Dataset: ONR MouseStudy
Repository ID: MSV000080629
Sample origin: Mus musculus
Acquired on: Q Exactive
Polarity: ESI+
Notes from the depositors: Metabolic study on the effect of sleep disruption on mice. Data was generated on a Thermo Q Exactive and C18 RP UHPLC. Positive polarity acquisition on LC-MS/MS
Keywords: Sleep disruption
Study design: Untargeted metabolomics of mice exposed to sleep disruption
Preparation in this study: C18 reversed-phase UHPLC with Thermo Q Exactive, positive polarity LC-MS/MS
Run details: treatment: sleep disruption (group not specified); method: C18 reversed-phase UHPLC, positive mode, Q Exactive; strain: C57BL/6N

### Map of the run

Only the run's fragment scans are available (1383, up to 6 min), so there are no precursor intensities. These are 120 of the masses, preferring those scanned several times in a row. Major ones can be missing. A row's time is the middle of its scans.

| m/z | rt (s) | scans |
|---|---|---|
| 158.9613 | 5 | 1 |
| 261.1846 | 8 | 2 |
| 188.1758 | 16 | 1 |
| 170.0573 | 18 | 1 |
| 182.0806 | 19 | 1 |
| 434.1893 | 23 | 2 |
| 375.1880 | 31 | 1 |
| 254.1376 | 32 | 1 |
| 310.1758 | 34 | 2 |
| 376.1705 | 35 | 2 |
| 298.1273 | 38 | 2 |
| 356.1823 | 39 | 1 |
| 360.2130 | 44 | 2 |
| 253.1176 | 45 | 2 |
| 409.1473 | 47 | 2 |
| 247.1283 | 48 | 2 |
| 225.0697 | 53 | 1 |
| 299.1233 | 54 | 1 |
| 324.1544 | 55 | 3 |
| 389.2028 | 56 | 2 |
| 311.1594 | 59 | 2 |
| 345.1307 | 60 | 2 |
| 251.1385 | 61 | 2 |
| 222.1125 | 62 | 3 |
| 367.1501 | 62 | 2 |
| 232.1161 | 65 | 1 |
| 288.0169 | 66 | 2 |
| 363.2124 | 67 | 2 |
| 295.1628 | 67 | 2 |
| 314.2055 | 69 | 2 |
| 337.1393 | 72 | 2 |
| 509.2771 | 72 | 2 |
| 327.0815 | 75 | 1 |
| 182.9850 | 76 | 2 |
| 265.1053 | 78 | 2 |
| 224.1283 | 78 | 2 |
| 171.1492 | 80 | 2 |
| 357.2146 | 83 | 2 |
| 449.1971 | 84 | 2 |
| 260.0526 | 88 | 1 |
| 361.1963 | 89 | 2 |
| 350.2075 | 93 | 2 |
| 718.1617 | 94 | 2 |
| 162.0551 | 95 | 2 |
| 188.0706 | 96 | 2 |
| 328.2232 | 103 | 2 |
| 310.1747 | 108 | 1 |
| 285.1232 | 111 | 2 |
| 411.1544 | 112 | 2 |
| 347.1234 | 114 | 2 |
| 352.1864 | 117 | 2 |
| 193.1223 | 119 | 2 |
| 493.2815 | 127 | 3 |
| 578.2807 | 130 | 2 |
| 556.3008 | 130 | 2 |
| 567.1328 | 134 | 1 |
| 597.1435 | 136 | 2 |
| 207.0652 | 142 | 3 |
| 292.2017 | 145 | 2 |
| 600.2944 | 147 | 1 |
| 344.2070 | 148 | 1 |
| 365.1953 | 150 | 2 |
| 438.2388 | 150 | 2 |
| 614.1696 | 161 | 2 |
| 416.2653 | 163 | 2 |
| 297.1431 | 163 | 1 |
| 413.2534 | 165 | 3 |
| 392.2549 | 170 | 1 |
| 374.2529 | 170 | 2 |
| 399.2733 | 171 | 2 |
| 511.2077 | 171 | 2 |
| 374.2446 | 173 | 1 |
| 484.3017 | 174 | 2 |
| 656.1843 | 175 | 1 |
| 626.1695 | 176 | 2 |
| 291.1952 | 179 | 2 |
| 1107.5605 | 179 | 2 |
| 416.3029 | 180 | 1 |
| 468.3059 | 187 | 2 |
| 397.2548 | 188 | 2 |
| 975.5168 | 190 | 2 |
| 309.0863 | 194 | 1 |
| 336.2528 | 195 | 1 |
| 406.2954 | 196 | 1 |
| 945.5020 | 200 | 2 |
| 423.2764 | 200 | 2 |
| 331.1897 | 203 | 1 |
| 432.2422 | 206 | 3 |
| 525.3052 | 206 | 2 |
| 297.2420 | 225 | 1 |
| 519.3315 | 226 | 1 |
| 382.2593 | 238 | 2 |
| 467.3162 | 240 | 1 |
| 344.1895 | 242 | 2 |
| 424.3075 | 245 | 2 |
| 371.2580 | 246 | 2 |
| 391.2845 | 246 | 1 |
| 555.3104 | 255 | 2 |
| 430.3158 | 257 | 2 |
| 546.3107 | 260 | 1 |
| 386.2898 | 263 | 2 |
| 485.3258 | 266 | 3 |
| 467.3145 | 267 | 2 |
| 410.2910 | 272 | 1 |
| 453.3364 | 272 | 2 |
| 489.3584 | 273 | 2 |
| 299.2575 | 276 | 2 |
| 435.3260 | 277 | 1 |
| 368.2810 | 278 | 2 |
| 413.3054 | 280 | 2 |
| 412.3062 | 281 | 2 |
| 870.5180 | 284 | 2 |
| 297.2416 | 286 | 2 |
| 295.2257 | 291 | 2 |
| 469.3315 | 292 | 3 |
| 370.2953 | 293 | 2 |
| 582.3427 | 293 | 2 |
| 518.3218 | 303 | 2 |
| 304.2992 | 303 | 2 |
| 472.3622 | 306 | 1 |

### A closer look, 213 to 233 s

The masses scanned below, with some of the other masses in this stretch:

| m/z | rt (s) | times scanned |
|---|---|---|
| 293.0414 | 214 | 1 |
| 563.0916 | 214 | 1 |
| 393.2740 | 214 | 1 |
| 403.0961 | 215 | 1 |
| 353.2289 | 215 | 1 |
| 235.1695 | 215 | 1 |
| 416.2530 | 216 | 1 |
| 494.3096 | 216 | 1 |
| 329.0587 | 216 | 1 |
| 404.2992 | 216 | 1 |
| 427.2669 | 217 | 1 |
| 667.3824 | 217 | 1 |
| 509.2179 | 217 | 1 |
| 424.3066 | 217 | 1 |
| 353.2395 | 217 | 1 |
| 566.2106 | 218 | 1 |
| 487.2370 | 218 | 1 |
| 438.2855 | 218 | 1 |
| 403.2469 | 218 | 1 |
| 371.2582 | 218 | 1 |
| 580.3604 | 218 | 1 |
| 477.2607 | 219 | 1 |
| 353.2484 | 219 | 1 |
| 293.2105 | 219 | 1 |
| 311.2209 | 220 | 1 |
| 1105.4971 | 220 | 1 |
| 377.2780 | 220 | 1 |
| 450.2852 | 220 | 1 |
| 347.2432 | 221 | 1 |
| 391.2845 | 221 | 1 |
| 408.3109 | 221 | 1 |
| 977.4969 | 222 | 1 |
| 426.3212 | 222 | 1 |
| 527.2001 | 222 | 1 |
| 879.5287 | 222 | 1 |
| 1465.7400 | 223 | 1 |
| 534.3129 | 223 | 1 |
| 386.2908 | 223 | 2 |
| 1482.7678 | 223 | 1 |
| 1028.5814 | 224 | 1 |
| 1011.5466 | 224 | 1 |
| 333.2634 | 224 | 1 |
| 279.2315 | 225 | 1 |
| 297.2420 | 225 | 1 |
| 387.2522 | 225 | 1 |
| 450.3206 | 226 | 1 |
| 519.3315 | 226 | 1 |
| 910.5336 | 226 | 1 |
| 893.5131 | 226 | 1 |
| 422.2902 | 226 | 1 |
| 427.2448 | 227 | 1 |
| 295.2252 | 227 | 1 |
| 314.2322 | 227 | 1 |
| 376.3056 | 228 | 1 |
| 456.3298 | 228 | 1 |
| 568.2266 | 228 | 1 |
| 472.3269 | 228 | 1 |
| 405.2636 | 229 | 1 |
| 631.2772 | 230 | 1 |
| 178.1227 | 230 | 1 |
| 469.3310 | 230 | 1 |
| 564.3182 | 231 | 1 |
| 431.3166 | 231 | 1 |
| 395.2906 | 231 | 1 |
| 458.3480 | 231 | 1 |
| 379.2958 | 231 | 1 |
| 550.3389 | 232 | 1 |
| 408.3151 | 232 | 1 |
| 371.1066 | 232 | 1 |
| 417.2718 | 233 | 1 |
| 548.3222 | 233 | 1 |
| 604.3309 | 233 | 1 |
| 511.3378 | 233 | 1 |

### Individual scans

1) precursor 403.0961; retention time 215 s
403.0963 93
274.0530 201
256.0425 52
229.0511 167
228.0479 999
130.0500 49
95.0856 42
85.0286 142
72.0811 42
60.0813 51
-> Mass differences fit C5H7NO3 to 274.0530. Fragments with one fitting formula: 85.0286 C4H5O2+, 60.0813 C3H10N+. Candidate ion formulas, none certain: C14H24N2NaO6S2+ 0.08. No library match.

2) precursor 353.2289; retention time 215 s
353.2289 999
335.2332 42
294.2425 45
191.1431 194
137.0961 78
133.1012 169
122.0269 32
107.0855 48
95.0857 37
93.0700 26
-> A weak lead: FA 18:1;O3, C18H34O5, [M+Na]+. A better scan would help confirm this. Estimated probability 0.55.
Fragment ions: 93.0700: C7H9+; 95.0857: C7H11+; 107.0855: C8H11+; 133.1012: C10H13+; 137.0961: C9H13O+; 191.1431: C13H19O+; 353.2289: precursor

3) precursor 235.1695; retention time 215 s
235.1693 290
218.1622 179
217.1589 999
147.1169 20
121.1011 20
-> Tentatively Valerenic acid, CC(=CC1CCC(C)C2CCC(C)=C12)C(=O)O or a related isomer (C15H22O2, [M+H]+). Estimated probability 0.58.
Fragment ions: 217.1589: C15H21O+ loss of H2O; 235.1693: precursor
Candidates for C15H22O2 [M+H]+, with the chance of each: Valerenic acid, CC(=CC1CCC(C)C2CCC(C)=C12)C(=O)O 44%; not listed 56%

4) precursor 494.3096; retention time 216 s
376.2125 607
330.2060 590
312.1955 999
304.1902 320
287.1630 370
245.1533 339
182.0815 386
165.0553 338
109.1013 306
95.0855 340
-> Ion C27H44NO7+, likely [M+H]+ of C27H43NO7; structure open. Estimated probability 0.71.
Fragment ions: 95.0855: C7H11+; 109.1013: C8H13+; 165.0553: C9H9O3+; 182.0815: C9H12NO3+; 245.1533: C16H21O2+; 287.1630: C18H23O3+; 304.1902: C18H26NO3+; 330.2060: C20H28NO3+; 376.2125: C21H30NO5+

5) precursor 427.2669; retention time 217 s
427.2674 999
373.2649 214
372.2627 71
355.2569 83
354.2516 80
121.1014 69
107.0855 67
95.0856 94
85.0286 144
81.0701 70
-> Fragments with one fitting formula: 121.1014 C9H13+, 107.0855 C8H11+, 95.0856 C7H11+, 85.0286 C4H5O2+, 81.0701 C6H9+. Formula: undetermined. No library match.

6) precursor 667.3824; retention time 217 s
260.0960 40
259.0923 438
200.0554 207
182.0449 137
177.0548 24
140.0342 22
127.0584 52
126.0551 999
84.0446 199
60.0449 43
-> Fragments with one fitting formula: 126.0551 C6H8NO2+, 84.0446 C4H6NO+. Formula: undetermined. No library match.

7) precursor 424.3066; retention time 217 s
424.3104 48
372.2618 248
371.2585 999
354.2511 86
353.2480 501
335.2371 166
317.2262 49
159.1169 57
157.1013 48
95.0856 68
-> Level 3: C24H38O5 | [M+NH4]+ | 3-Dehydrocholic acid or isomer | CC(CCC(=O)O)C1CCC2C3C(O)CC4CC(=O)CCC4(C)C3CC(O)C12C.
Fragment ions: 95.0856: C7H11+; 157.1013: C12H13+; 159.1169: C12H15+; 335.2371: C24H31O+; 353.2480: C24H33O2+; 371.2585: C24H35O3+ loss of 2 H2O + NH3; 424.3104: precursor

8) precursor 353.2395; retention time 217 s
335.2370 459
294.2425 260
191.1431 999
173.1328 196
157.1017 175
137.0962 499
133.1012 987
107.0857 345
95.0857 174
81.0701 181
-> Fragments with one fitting formula: 137.0962 C9H13O+, 133.1012 C10H13+, 107.0857 C8H11+, 95.0857 C7H11+, 81.0701 C6H9+. Formula: undetermined. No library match.

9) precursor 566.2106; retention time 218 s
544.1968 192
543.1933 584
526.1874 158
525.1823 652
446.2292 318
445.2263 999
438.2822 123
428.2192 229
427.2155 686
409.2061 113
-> Formula: undetermined. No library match.

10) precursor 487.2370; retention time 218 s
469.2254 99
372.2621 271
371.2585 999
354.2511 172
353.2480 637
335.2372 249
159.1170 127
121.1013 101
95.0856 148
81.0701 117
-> Tentative composition C24H39O8S+.

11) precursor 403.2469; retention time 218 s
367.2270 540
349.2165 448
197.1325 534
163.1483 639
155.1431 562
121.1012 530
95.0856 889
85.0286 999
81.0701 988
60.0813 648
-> Tentatively Dehydrocholic acid, CC(CCC(=O)O)C1CCC2C3C(=O)CC4CC(=O)CCC4(C)C3CC(=O)C12C or a related isomer (C24H34O5, [M+H]+). Estimated probability 0.63.
Fragment ions: 81.0701: C6H9+; 85.0286: C4H5O2+; 95.0856: C7H11+; 121.1012: C9H13+; 155.1431: C10H19O+; 163.1483: C12H19+; 197.1325: C15H17+; 349.2165: C24H29O2+ loss of 3 H2O; 367.2270: C24H31O3+ loss of 2 H2O
Candidates for C24H34O5 [M+H]+, with the chance of each: Dehydrocholic acid, CC(CCC(=O)O)C1CCC2C3C(=O)CC4CC(=O)CCC4(C)C3CC(=O)C12C 33%; CC(CCC(=O)O)C1CCC2C3CC(=O)C4CC(=O)CCC4(C)C3CC(=O)C12C 4%; not listed 63%

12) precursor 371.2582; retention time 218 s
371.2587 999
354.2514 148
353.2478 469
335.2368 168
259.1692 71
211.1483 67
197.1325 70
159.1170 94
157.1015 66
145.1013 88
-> Appears at about the same time as scan 7, and together they fit one molecule, C24H38O5, as [M+NH4]+ there and [M+H-2H2O]+ here. The ion is then C24H35O3+.
Fragment ions: 145.1013: C11H13+; 157.1015: C12H13+; 159.1170: C12H15+; 197.1325: C15H17+; 211.1483: C16H19+; 259.1692: C17H23O2+; 335.2368: C24H31O+ loss of 2 H2O; 353.2478: C24H33O2+ loss of H2O; 371.2587: precursor

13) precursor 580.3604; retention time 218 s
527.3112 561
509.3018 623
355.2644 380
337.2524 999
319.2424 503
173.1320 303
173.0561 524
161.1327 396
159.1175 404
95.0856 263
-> Ion C30H50N3O8+, likely [M+NH4]+ of C30H46N2O8; structure open. Estimated probability 0.73.
Fragment ions: 95.0856: C7H11+; 159.1175: C12H15+; 161.1327: C12H17+; 173.0561: C6H9N2O4+; 173.1320: C13H17+; 337.2524: C24H33O+; 355.2644: C24H35O2+; 509.3018: C30H41N2O5+; 527.3112: C30H43N2O6+ loss of 2 H2O + NH3

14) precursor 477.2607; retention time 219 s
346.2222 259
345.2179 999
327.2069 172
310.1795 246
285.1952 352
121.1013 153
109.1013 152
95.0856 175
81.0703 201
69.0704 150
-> Ion C25H37N2O7+, likely [M+H]+ of C25H36N2O7; structure open. A better scan would help confirm this. Estimated probability 0.75.
Fragment ions: 69.0704: C5H9+; 81.0703: C6H9+; 95.0856: C7H11+; 109.1013: C8H13+; 121.1013: C9H13+; 285.1952: C18H25N2O+; 310.1795: C20H24NO2+; 327.2069: C20H27N2O2+; 345.2179: C20H29N2O3+

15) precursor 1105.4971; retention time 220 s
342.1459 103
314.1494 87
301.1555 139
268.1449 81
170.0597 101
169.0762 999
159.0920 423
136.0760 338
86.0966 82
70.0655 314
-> Fragments with one fitting formula: 159.0920 C10H11N2+, 136.0760 C8H10NO+, 86.0966 C5H12N+, 70.0655 C4H8N+. Formula: undetermined. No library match.

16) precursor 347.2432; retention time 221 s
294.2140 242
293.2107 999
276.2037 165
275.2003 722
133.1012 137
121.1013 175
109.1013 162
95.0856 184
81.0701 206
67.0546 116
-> Ion C18H35O6+, likely [M+H]+ of C18H34O6; structure open. Estimated probability 1.00. Likely class: Fatty Acyls.
Fragment ions: 67.0546: C5H7+; 81.0701: C6H9+; 95.0856: C7H11+; 109.1013: C8H13+; 121.1013: C9H13+; 133.1012: C10H13+; 275.2003: C18H27O2+; 293.2107: C18H29O3+ loss of 3 H2O

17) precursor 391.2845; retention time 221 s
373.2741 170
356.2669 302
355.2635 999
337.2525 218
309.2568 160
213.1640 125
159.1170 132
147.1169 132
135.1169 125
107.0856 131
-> [M+H]+ of C24H38O4; probably 12-Ketolithocholic acid, CC(CCC(=O)O)C1CCC2C3CCC4CC(O)CCC4(C)C3CC(=O)C12C or a near isomer. Estimated probability 0.81.
Fragment ions: 107.0856: C8H11+; 135.1169: C10H15+; 147.1169: C11H15+; 159.1170: C12H15+; 213.1640: C16H21+; 309.2568: C23H33+; 337.2525: C24H33O+ loss of 3 H2O; 355.2635: C24H35O2+ loss of 2 H2O; 373.2741: C24H37O3+ loss of H2O
Candidates for C24H38O4 [M+H]+, with the chance of each: 12-Ketolithocholic acid, CC(CCC(=O)O)C1CCC2C3CCC4CC(O)CCC4(C)C3CC(=O)C12C 29%; CC(CCC(=O)O)C1CCC2C3CCC4CCCCC4(C)C3C(=O)C(O)C12C 7%; 3beta-Hydroxy-11-oxo-5beta-cholan-24-oic Acid, CC(CCC(=O)O)C1CCC2C3CCC4CC(O)CCC4(C)C3C(=O)CC12C 4%; 3a,7k-chenodeoxy-cholic-acid, CC(CCC(=O)O)C1CCC2C3C(=O)CC4CC(O)CCC4(C)C3CCC12C 4%; 7beta-Hydroxy-12-oxo-5beta-cholan-24-oic Acid, CC(CCC(=O)O)C1CCC2C3C(O)CC4CCCCC4(C)C3CC(=O)C12C 4%; not listed 52%

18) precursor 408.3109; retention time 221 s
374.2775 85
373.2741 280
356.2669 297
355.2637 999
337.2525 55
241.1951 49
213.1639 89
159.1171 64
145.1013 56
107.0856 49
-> Appears at about the same time as scan 17, and the two masses fit one molecule, C24H38O4, as [M+H]+ there and [M+NH4]+ here. From this scan alone: Tentatively 7alpha-hydroxy-3-oxo-5beta-cholan-24-oate, CC(CCC(=O)O)C1CCC2C3C(O)CC4CC(=O)CCC4(C)C3CCC12C or a related isomer (C24H38O4, [M+NH4]+). Estimated probability 0.69. Likely class: Steroids and steroid derivatives.
Fragment ions: 107.0856: C8H11+; 145.1013: C11H13+; 159.1171: C12H15+; 213.1639: C16H21+; 337.2525: C24H33O+; 355.2637: C24H35O2+ loss of 2 H2O + NH3; 373.2741: C24H37O3+ loss of H2O + NH3

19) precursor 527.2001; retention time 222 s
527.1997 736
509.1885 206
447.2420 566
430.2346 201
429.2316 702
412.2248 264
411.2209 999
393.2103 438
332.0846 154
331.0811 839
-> Mass differences fit H2O to 509.1885, SO3 to 447.2420. Formula: undetermined. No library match.

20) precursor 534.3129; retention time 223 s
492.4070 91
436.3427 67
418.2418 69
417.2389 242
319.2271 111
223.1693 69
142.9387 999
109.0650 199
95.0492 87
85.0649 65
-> Fragments with one fitting formula: 109.0650 C7H9O+, 95.0492 C6H7O+, 85.0649 C5H9O+. Formula: undetermined. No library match.

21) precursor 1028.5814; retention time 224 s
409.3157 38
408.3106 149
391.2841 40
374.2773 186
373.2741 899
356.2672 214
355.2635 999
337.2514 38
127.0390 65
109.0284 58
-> Fragments with one fitting formula: 127.0390 C6H7O3+, 109.0284 C6H5O2+. Formula: undetermined. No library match.

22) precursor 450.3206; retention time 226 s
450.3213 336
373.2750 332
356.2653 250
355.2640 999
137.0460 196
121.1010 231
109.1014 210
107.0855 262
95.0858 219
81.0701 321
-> Tentative composition C26H44NO5+. Estimated probability 0.50.
Fragment ions: 81.0701: C6H9+; 95.0858: C7H11+; 107.0855: C8H11+; 109.1014: C8H13+; 121.1010: C9H13+; 355.2640: C24H35O2+; 373.2750: C24H37O3+ loss of C2H7NO2; 450.3213: precursor

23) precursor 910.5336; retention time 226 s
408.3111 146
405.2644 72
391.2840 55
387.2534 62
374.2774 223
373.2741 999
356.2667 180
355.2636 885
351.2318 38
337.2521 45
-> Tentative composition C44H80NO18+. Another ion of the same compound would help confirm this. Estimated probability 0.63.
Fragment ions: 337.2521: C24H33O+; 355.2636: C24H35O2+; 373.2741: C24H37O3+; 387.2534: C24H35O4+; 391.2840: C24H39O4+; 405.2644: C24H37O5+; 408.3111: C24H42NO4+

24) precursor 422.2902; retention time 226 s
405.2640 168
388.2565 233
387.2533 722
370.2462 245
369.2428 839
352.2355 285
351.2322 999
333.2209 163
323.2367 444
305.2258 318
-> Tentatively 3a-7,12-diketo-cholanic-acid, CC(CCC(=O)O)C1CCC2C3C(=O)CC4CC(O)CCC4(C)C3CC(=O)C12C or a related isomer (C24H36O5, [M+NH4]+). Estimated probability 0.65. Likely class: Steroids and steroid derivatives.
Fragment ions: 305.2258: C23H29+; 323.2367: C23H31O+; 333.2209: C24H29O+; 351.2322: C24H31O2+; 369.2428: C24H33O3+ loss of 2 H2O + NH3; 387.2533: C24H35O4+ loss of H2O + NH3; 405.2640: C24H37O5+ loss of NH3
Candidates for C24H36O5 [M+NH4]+, with the chance of each: 3a-7,12-diketo-cholanic-acid, CC(CCC(=O)O)C1CCC2C3C(=O)CC4CC(O)CCC4(C)C3CC(=O)C12C 34%; 3alpha-Hydroxy-1,7-dioxo-5beta-cholan-24-oic Acid, CC(CCC(=O)O)C1CCC2C3C(=O)CC4CC(O)CC(=O)C4(C)C3CCC12C 5%; CC(CCC(=O)O)C1CCC2C3CC(=O)C4CC(=O)CCC4(C)C3CC(O)C12C 3%; not listed 58%

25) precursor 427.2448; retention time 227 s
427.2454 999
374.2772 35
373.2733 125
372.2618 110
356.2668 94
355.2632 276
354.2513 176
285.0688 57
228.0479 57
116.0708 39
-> Elutes with scan 24, and together they fit one molecule, C24H36O5, as [M+NH4]+ there and [M+Na]+ here. The ion is then C24H36NaO5+.
Fragment ions: 354.2513: C22H35NaO2+•; 427.2454: precursor

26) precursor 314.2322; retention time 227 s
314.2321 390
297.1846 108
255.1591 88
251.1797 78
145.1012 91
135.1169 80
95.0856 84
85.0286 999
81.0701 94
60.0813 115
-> CAR 10:1, C17H31NO4, [M+H]+; acylcarnitine by its class-specific fragments. Double-bond position and branching are not determined.
Fragment ions: 60.0813: C3H10N+; 81.0701: C6H9+; 85.0286: C4H5O2+; 95.0856: C7H11+; 135.1169: C10H15+; 145.1012: C11H13+; 255.1591: C14H23O4+ loss of C3H9N; 314.2321: precursor

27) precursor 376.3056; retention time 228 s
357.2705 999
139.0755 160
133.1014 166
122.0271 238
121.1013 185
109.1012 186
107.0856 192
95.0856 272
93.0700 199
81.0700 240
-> Tentative composition C20H42NO5+. A better scan would help confirm this. Estimated probability 0.76.
Fragment ions: 81.0700: C6H9+; 93.0700: C7H9+; 95.0856: C7H11+; 107.0856: C8H11+; 109.1012: C8H13+; 121.1013: C9H13+; 133.1014: C10H13+; 139.0755: C8H11O2+

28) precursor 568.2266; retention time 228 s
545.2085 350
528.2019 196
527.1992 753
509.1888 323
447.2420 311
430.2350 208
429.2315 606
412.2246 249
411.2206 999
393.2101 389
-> Formula: undetermined. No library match.

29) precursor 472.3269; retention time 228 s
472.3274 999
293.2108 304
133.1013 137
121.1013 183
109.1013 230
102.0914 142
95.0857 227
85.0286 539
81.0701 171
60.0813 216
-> Ion C25H46NO7+, likely [M+H]+ of C25H45NO7; structure open. Estimated probability 0.88. Likely class: Fatty Acyls.
Fragment ions: 60.0813: C3H10N+; 81.0701: C6H9+; 85.0286: C4H5O2+; 95.0857: C7H11+; 102.0914: C5H12NO+; 109.1013: C8H13+; 121.1013: C9H13+; 133.1013: C10H13+; 293.2108: C18H29O3+; 472.3274: precursor

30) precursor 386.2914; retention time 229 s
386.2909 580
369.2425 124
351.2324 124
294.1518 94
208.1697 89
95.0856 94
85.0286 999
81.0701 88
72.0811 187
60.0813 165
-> Lipid: CAR 14:1;O (C21H39NO5, [M+H]+). Only the carbons, unsaturation and extra oxygens of the chain are known.
Fragment ions: 60.0813: C3H10N+; 72.0811: C4H10N+; 81.0701: C6H9+; 85.0286: C4H5O2+; 95.0856: C7H11+; 208.1697: C13H22NO+; 386.2909: precursor

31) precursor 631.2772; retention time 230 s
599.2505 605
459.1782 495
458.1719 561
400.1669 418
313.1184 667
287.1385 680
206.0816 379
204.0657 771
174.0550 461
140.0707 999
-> Tentatively C=CC1=C(C)C(=Cc2[nH]c(C3c4[nH]c(CC5NC(=O)C(C)=C5CCO)c(C)c4C(=O)C3C(=O)OC)c(CCC(=O)O)c2C)NC1=O or a related isomer (C34H38N4O8, [M+H]+). Estimated probability 0.52. Likely class: Tetrapyrroles and derivatives.
Fragment ions: 140.0707: C7H10NO2+; 174.0550: C10H8NO2+; 204.0657: C11H10NO3+; 206.0816: C11H12NO3+; 287.1385: C16H19N2O3+; 313.1184: C17H17N2O4+; 400.1669: C24H22N3O3+; 458.1719: C26H24N3O5+; 599.2505: C33H35N4O7+ loss of CH4O
Candidates for C34H38N4O8 [M+H]+, with the chance of each: C=CC1=C(C)C(=Cc2[nH]c(C3c4[nH]c(CC5NC(=O)C(C)=C5CCO)c(C)c4C(=O)C3C(=O)OC)c(CCC(=O)O)c2C)NC1=O 34%; C=CC1=C(C)C(c2[nH]c(C3c4[nH]c(Cc5[nH]c(C=O)c(C)c5CCO)c(C)c4C(=O)C3C(=O)OC)c(CCC(=O)O)c2C)NC1=O 3%; not listed 63%

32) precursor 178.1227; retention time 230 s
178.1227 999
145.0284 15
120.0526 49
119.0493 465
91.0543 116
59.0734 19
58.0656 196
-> Composition C11H16NO+; not identified further. Estimated probability 1.00. Likely class: Benzene and substituted derivatives.
Fragment ions: 58.0656: C3H8N+; 91.0543: C7H7+ loss of C4H9NO; 119.0493: C8H7O+ loss of C3H9N; 178.1227: precursor
Candidates for C11H16NO [M]+, with the chance of each: (3-formylphenyl)methyl-trimethylazanium, C[N+](C)(C)Cc1cccc(C=O)c1 34%; (2-formylphenyl)methyl-trimethylazanium, C[N+](C)(C)Cc1ccccc1C=O 27%; trimethyl(phenacyl)azanium, C[N+](C)(C)CC(=O)c1ccccc1 16%; (4-formylphenyl)methyl-trimethylazanium, C[N+](C)(C)Cc1ccc(C=O)cc1 4%; not listed 19%

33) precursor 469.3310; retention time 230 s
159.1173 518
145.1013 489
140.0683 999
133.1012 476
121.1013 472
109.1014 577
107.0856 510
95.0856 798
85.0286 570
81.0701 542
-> Fragments with one fitting formula: 159.1173 C12H15+, 145.1013 C11H13+, 133.1012 C10H13+, 121.1013 C9H13+, 109.1014 C8H13+, 107.0856 C8H11+, 95.0856 C7H11+, 85.0286 C4H5O2+, 81.0701 C6H9+. Formula: undetermined. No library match.

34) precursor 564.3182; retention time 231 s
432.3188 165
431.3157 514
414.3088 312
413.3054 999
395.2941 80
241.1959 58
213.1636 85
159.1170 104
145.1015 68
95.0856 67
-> Ion C27H50NO9S+, likely [M+NH4]+ of C27H46O9S; structure open.

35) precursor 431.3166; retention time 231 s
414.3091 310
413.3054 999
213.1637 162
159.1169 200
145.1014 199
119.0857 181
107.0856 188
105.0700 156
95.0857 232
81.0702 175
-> [M+H-2H2O]+ of C27H46O6; probably CC(CCCC(CO)C(=O)O)C1CCC2C3C(O)CC4CC(O)CCC4(C)C3CC(O)C12C or a near isomer. Estimated probability 0.90. Likely class: Steroids and steroid derivatives.
Fragment ions: 81.0702: C6H9+; 95.0857: C7H11+; 105.0700: C8H9+; 107.0856: C8H11+; 119.0857: C9H11+; 145.1014: C11H13+; 159.1169: C12H15+; 213.1637: C16H21+; 413.3054: C27H41O3+ loss of H2O
Candidates for C27H46O6 [M+H-2H2O]+, with the chance of each: CC(CCCC(CO)C(=O)O)C1CCC2C3C(O)CC4CC(O)CCC4(C)C3CC(O)C12C 32%; CC(CCC(O)C(C)C(=O)O)C1CCC2C3C(O)CC4CC(O)CCC4(C)C3CC(O)C12C 7%; CC(CC(O)CC(C)C1CCC2C3C(O)CC4CC(O)CCC4(C)C3CC(O)C12C)C(=O)O 4%; not listed 57%

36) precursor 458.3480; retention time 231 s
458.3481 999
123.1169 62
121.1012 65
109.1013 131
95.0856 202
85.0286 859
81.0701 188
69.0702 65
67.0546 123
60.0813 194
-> CAR 18:1;O2, C25H47NO6, [M+H]+; acylcarnitine by its class-specific fragments.
Fragment ions: 60.0813: C3H10N+; 67.0546: C5H7+; 69.0702: C5H9+; 81.0701: C6H9+; 85.0286: C4H5O2+; 95.0856: C7H11+; 109.1013: C8H13+; 121.1012: C9H13+; 123.1169: C9H15+; 458.3481: precursor

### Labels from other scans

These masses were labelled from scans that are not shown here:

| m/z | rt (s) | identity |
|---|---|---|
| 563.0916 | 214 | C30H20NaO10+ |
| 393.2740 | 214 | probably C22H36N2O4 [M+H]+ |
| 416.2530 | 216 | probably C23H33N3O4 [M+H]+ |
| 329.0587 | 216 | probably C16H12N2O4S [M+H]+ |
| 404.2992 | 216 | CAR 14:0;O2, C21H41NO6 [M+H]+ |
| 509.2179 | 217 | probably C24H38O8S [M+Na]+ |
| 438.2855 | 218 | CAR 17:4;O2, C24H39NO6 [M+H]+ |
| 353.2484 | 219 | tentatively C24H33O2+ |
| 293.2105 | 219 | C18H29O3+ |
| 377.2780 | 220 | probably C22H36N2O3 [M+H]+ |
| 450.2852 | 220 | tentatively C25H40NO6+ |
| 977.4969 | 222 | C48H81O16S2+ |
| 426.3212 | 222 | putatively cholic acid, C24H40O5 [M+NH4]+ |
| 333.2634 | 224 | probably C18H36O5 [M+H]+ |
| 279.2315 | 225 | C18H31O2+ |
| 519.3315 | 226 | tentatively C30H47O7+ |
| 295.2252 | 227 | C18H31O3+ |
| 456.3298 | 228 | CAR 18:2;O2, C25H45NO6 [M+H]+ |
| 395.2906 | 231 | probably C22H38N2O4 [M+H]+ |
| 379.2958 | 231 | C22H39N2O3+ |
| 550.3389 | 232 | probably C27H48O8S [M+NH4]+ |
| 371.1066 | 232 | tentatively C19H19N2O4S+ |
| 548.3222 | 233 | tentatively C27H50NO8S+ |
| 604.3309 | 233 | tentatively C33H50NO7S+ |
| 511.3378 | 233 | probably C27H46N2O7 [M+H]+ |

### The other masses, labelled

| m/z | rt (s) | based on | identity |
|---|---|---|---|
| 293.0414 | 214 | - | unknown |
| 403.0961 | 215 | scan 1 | unknown |
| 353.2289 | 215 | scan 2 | tentatively FA 18:1;O3, C18H34O5 [M+Na]+ |
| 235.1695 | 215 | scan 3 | tentatively Valerenic acid or an isomer, C15H22O2 [M+H]+ |
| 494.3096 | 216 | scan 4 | probably C27H43NO7 [M+H]+ |
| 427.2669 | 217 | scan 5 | unknown |
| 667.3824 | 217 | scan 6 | unknown |
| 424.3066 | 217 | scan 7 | tentatively 3-Dehydrocholic acid or an isomer, C24H38O5 [M+NH4]+ |
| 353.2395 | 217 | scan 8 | unknown |
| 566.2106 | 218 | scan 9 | unknown |
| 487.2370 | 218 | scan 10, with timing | probably [M+H]+ of the molecule that gives 509.2179 (C24H38O8S) |
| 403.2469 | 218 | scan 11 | tentatively Dehydrocholic acid or an isomer, C24H34O5 [M+H]+ |
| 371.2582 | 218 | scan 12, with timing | probably [M+H-2H2O]+ of the molecule that gives 424.3066 (tentatively 3-Dehydrocholic acid or an isomer) |
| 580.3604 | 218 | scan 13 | probably C30H46N2O8 [M+NH4]+ |
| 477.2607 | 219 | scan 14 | probably C25H36N2O7 [M+H]+ |
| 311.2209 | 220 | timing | probably [M+H-2H2O]+ of the molecule that gives 347.2432 (C18H34O6) |
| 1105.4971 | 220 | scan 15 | unknown |
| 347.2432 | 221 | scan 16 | probably C18H34O6 [M+H]+ |
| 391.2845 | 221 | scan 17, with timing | likely 12-Ketolithocholic acid or an isomer, C24H38O4 [M+H]+, though it may just be [M+H-H2O]+ of the molecule that gives 426.3212 (putatively cholic acid) |
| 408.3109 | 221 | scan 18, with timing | tentatively 7alpha-hydroxy-3-oxo-5beta-cholan-24-oate or an isomer, C24H38O4 [M+NH4]+, though it may just be [M+NH4]+ of the molecule that gives 391.2845 (likely 12-Ketolithocholic acid or an isomer) |
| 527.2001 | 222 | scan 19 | unknown |
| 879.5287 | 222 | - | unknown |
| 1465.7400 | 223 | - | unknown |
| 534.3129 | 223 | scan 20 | unknown |
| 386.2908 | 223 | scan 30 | CAR 14:1;O, C21H39NO5 [M+H]+ |
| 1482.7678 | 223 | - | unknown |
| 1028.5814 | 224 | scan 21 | unknown |
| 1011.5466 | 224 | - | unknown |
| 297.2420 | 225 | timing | probably [M+H-2H2O]+ of the molecule that gives 333.2634 (C18H36O5) |
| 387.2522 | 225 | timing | probably [M+H-H2O]+ of the molecule that gives 422.2902 (tentatively 3a-7,12-diketo-cholanic-acid or an isomer) |
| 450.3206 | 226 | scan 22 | tentatively C26H44NO5+ |
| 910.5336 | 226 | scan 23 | tentatively C44H80NO18+ |
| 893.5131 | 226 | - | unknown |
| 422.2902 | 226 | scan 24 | tentatively 3a-7,12-diketo-cholanic-acid or an isomer, C24H36O5 [M+NH4]+ |
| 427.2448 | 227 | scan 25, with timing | probably [M+Na]+ of the molecule that gives 422.2902 (tentatively 3a-7,12-diketo-cholanic-acid or an isomer) |
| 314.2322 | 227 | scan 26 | CAR 10:1, C17H31NO4 [M+H]+ |
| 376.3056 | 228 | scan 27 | tentatively C20H42NO5+ |
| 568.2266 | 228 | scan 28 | unknown |
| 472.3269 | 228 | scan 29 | probably C25H45NO7 [M+H]+ |
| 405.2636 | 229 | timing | probably [M+H]+ of the molecule that gives 422.2902 (tentatively 3a-7,12-diketo-cholanic-acid or an isomer) |
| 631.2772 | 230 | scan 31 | tentatively C=CC1=C(C)C(=Cc2[nH]c(C3c4[nH]c(CC5NC(=O)C(C)=C5CCO)c(C)c4C(=O)C3C(=O)OC)c(CCC(=O)O)c2C)NC1=O or an isomer, C34H38N4O8 [M+H]+ |
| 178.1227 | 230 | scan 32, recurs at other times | C11H16NO+ (perhaps background, or a peak's tail) |
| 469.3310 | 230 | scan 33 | unknown |
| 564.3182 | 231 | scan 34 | probably C27H46O9S [M+NH4]+ |
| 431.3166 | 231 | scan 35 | likely CC(CCCC(CO)C(=O)O)C1CCC2C3C(O)CC4CC(O)CCC4(C)C3CC(O)C12C or an isomer, C27H46O6 [M+H-2H2O]+ |
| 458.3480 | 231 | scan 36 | CAR 18:1;O2, C25H47NO6 [M+H]+ |
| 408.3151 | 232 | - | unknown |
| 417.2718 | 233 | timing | probably [M+Na]+ of the molecule that gives 395.2906 (C22H38N2O4) |

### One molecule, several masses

- At 217 s, 2 masses probably come from one molecule, C24H38O8S: 509.2179 [M+Na]+ and 487.2370 [M+H]+.
- At 217 s, 2 masses probably come from one molecule, tentatively 3-Dehydrocholic acid or an isomer (C24H38O5): 424.3066 [M+NH4]+ and 371.2582 [M+H-2H2O]+.
- At 221 s, 2 masses probably come from one molecule, C18H34O6: 347.2432 [M+H]+ and 311.2209 [M+H-2H2O]+.
- At 224 s, 2 masses probably come from one molecule, C18H36O5: 333.2634 [M+H]+ and 297.2420 [M+H-2H2O]+.
- At 226 s, 4 masses probably come from one molecule, tentatively 3a-7,12-diketo-cholanic-acid or an isomer (C24H36O5): 422.2902 [M+NH4]+, 405.2636 [M+H]+, 427.2448 [M+Na]+ and 387.2522 [M+H-H2O]+.
- At 231 s, 2 masses probably come from one molecule, C22H38N2O4: 395.2906 [M+H]+ and 417.2718 [M+Na]+.